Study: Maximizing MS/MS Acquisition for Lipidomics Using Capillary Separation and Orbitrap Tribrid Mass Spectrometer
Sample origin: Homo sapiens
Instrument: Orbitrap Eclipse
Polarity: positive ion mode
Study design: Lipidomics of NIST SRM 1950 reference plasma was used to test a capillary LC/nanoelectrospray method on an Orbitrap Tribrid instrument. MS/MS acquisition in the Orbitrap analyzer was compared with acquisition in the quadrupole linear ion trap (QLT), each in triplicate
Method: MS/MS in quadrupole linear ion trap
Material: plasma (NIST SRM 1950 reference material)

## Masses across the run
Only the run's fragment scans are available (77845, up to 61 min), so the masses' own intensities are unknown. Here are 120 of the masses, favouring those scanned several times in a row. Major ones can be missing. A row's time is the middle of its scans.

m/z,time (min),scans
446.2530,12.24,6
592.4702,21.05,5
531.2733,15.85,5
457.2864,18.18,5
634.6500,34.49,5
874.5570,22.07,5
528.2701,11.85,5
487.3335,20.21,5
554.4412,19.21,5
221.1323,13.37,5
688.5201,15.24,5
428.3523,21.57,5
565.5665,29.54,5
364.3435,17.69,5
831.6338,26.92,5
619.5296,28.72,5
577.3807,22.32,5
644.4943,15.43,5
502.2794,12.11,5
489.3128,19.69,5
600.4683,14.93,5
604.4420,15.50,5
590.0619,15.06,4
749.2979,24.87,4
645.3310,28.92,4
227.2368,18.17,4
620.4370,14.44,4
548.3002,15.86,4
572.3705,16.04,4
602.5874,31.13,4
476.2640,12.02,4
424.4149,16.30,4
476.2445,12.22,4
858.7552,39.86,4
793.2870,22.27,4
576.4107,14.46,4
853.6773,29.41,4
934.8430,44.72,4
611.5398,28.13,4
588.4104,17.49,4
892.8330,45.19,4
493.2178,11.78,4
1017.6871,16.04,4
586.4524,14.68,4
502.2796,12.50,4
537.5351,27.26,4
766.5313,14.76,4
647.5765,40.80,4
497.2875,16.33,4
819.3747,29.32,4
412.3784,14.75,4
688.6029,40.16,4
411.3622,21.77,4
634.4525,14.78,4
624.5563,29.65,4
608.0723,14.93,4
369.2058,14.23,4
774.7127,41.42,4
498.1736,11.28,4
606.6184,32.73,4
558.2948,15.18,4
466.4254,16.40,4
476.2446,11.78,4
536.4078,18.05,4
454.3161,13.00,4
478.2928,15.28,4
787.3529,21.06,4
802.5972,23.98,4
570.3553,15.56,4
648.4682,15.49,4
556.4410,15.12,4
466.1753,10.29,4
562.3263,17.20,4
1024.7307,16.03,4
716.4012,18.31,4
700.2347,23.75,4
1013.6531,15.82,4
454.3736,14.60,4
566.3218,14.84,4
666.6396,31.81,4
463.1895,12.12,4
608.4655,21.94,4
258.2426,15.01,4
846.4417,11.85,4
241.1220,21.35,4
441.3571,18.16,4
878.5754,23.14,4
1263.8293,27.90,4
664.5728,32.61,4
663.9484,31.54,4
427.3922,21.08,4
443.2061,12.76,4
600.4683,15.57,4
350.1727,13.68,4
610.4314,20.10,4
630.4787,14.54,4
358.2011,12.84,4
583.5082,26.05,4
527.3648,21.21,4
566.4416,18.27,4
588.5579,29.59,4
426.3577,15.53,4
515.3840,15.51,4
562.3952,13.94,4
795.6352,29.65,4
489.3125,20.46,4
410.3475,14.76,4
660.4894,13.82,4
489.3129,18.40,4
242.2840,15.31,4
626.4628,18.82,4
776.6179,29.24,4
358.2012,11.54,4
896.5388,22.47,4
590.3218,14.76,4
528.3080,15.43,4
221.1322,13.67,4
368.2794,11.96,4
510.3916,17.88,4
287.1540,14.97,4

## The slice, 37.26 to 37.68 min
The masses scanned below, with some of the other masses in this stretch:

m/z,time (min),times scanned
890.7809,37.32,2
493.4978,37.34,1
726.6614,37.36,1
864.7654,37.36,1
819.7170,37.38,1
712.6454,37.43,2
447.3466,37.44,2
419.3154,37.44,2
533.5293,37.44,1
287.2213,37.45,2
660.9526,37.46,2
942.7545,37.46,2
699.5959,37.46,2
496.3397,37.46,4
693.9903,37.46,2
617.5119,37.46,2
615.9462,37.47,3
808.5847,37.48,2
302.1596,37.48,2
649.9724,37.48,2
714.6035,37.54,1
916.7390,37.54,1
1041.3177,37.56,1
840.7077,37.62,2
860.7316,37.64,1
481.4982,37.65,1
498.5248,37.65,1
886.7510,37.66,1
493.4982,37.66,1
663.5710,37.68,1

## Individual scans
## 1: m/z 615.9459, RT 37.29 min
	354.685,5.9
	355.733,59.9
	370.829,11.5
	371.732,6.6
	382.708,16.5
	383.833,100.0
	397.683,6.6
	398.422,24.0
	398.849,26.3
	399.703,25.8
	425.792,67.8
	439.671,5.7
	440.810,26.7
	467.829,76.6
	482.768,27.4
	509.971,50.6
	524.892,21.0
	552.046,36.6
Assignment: Reads as inorganic or metal-containing ion.

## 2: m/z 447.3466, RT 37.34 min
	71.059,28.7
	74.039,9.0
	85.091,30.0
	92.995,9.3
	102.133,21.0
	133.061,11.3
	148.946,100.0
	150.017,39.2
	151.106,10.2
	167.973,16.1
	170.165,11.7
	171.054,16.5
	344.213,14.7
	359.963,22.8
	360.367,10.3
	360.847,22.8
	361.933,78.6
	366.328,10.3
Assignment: Best ion formula, uncertain: C28H47O4+. Much of the strong signal is not assigned to this ion.

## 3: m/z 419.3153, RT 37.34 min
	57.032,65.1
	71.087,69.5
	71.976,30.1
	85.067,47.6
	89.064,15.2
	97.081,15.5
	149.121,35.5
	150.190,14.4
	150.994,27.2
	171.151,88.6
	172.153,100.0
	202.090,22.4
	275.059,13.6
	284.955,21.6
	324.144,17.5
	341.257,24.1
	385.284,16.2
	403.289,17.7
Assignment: Best ion formula, uncertain: C26H43O4+. Much of the strong signal is not assigned to this ion.

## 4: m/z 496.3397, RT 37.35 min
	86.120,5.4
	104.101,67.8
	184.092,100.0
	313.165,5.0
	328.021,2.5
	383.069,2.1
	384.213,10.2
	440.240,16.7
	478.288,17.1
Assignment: Best ion formula, uncertain: C24H51NO7P+. A better scan would help confirm this. Much of the strong signal is not assigned to this ion.

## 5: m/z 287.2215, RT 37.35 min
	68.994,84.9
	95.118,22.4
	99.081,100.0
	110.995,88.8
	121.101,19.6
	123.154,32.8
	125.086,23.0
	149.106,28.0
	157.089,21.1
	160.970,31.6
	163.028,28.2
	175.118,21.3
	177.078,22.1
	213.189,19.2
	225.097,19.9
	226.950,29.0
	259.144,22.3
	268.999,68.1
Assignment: Best ion formula, uncertain: C16H31O4+. Much of the strong signal is not assigned to this ion.

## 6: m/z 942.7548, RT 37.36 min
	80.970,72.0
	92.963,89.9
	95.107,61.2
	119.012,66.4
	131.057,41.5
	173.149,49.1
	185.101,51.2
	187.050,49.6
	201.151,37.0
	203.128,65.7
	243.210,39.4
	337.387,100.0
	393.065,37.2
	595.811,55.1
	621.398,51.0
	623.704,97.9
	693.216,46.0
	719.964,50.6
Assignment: Best ion formula, uncertain: C61H100NO6+. Much of the strong signal is not assigned to this ion.

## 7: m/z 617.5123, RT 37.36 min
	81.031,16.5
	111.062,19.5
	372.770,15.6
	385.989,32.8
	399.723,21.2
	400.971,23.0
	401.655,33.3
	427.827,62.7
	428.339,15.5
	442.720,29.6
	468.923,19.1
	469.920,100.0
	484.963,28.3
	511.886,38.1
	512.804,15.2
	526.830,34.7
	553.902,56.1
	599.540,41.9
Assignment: Reads as inorganic or metal-containing ion.

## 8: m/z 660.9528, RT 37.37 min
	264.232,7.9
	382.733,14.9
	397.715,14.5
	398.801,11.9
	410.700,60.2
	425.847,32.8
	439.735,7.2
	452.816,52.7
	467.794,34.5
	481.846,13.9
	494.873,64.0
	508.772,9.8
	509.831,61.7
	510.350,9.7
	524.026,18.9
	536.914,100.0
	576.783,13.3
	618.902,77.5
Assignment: Reads as inorganic or metal-containing ion.

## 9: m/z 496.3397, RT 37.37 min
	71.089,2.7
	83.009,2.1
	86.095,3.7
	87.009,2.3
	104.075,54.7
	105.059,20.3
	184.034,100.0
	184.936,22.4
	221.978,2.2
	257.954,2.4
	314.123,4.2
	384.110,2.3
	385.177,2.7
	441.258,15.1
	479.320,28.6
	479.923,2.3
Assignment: Best ion formula, uncertain: C24H51NO7P+. A better scan would help confirm this. Much of the strong signal is not assigned to this ion.

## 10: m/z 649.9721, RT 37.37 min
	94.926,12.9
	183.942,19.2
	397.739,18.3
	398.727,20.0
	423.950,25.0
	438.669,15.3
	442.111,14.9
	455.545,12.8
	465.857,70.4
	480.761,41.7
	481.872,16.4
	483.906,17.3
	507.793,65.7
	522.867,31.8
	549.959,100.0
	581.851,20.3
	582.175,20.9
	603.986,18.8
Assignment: Reads as inorganic or metal-containing ion.

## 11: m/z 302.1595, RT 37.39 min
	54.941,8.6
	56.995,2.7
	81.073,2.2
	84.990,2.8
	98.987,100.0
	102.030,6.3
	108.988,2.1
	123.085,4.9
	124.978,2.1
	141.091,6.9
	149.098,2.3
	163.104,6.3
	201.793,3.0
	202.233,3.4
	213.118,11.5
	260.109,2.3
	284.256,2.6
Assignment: Ion formula C14H24NO6+; adduct and structure open. A better scan would help confirm this. Much of the strong signal is not assigned to this ion.

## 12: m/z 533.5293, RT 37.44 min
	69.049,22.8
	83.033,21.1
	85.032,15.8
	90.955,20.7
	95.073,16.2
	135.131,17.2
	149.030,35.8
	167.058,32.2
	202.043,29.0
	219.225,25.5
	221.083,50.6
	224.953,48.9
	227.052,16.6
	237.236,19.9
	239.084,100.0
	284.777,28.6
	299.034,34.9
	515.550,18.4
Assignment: Best ion formula, uncertain: C36H69O2+. Much of the strong signal is not assigned to this ion.

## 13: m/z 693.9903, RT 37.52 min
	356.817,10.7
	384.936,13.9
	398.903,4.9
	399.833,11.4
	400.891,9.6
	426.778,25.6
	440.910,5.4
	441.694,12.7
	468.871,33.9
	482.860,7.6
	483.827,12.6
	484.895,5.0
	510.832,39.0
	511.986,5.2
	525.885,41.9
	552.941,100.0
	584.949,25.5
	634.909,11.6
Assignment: Reads as inorganic or metal-containing ion.

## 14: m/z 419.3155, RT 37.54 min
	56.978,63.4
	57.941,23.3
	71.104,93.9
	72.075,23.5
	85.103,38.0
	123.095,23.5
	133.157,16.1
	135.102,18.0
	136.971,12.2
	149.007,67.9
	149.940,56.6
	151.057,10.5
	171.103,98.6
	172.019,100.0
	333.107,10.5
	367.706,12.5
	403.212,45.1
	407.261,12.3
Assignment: Best ion formula, uncertain: C26H43O4+. Much of the strong signal is not assigned to this ion.

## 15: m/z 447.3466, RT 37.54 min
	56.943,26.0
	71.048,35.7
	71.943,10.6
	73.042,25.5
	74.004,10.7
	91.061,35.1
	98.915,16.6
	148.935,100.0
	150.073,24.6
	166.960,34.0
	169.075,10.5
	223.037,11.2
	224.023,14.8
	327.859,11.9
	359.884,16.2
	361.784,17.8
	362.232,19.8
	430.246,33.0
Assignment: Best ion formula, uncertain: C28H47O4+. Much of the strong signal is not assigned to this ion.

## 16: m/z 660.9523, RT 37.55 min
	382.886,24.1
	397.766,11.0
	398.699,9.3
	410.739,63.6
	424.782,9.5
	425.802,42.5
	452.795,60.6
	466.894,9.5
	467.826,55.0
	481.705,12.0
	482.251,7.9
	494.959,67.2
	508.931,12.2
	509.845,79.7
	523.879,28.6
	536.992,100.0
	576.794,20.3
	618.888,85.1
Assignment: Reads as inorganic or metal-containing ion.

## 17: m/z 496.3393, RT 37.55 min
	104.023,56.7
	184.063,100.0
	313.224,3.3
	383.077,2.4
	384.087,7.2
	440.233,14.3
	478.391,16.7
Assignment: Best ion formula, uncertain: C24H51NO7P+. A better scan would help confirm this.

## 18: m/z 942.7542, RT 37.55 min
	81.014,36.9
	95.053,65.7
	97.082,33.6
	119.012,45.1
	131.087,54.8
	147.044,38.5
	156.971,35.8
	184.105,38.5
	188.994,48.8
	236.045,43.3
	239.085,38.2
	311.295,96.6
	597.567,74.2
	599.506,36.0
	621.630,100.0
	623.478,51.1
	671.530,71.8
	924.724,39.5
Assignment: Best ion formula, uncertain: C61H100NO6+.

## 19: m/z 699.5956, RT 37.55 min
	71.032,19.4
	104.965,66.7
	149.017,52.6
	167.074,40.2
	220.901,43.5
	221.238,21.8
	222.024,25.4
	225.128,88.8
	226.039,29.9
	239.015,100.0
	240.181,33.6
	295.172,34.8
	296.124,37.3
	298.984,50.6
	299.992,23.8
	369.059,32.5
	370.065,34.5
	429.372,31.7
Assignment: No formula scored well. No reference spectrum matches.

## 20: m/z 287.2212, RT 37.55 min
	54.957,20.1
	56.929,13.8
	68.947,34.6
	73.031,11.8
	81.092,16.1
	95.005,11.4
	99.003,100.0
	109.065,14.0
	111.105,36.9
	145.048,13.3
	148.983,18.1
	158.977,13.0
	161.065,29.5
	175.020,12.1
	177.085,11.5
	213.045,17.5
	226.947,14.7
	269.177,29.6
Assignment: No formula scored well. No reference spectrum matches.

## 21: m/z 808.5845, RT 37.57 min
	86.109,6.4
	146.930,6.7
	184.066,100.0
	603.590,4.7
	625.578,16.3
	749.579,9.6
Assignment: Best ion formula, uncertain: C46H83NO8P+.

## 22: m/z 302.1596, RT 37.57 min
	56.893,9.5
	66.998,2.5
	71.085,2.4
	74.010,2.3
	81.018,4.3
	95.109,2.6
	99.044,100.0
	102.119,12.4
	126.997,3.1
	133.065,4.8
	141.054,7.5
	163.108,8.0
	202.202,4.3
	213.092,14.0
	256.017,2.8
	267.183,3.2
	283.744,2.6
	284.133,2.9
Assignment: Best ion formula, uncertain: C14H24NO6+.
Assigned peaks: 141.054 C7H9O3+; 133.065 C9H9O+; 99.044 C5H7O2+

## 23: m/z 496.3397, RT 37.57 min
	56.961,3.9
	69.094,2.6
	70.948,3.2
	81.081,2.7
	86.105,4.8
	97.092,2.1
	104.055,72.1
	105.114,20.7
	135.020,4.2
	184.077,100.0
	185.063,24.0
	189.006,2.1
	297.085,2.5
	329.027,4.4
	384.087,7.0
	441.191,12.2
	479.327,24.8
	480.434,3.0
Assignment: Best ion formula, uncertain: C24H51NO7P+. Much of the strong signal is not assigned to this ion.

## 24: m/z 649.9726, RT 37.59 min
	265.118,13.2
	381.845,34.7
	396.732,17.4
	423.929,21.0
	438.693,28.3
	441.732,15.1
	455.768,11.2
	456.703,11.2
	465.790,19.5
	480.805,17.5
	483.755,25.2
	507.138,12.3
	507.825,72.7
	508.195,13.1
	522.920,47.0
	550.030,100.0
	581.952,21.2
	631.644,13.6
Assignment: Reads as inorganic or metal-containing ion.

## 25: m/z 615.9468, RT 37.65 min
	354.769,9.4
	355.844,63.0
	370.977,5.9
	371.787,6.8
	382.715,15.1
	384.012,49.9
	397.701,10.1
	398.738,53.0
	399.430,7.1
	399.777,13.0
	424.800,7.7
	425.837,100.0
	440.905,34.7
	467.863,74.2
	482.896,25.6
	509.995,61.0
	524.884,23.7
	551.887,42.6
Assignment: Reads as inorganic or metal-containing ion.

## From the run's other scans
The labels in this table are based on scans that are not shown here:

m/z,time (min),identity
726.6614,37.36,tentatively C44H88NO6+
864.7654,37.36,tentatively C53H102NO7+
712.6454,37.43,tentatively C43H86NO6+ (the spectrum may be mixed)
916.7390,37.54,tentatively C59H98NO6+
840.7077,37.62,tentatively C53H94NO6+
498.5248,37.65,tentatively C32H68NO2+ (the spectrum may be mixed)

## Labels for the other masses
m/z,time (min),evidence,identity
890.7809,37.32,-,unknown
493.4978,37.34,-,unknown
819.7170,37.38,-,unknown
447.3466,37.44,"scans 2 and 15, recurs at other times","tentatively C28H47O4+ (the spectrum may be mixed) (perhaps background, or a peak's tail)"
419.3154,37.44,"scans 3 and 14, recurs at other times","tentatively C26H43O4+ (the spectrum may be mixed) (perhaps background, or a peak's tail)"
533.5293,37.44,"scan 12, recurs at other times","tentatively C36H69O2+ (the spectrum may be mixed) (perhaps background, or a peak's tail)"
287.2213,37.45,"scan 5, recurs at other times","tentatively C16H31O4+ (the spectrum may be mixed) (perhaps background, or a peak's tail)"
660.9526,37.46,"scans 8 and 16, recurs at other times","probably an inorganic or metal-containing ion (perhaps background, or a peak's tail)"
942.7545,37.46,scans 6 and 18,tentatively C61H100NO6+ (the spectrum may be mixed)
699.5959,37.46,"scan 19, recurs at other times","unknown (perhaps background, or a peak's tail)"
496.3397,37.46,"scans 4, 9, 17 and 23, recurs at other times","tentatively C24H51NO7P+ (the spectrum may be mixed) (perhaps background, or a peak's tail)"
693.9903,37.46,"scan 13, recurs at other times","probably an inorganic or metal-containing ion (perhaps background, or a peak's tail)"
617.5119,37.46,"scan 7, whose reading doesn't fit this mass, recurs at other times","unknown (perhaps background, or a peak's tail)"
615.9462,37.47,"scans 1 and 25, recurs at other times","probably an inorganic or metal-containing ion (perhaps background, or a peak's tail)"
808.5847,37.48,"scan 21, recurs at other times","tentatively C46H83NO8P+ (perhaps background, or a peak's tail)"
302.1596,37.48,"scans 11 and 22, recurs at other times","probably C14H24NO6+ (the spectrum may be mixed) (perhaps background, or a peak's tail)"
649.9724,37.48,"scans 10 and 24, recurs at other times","probably an inorganic or metal-containing ion (perhaps background, or a peak's tail)"
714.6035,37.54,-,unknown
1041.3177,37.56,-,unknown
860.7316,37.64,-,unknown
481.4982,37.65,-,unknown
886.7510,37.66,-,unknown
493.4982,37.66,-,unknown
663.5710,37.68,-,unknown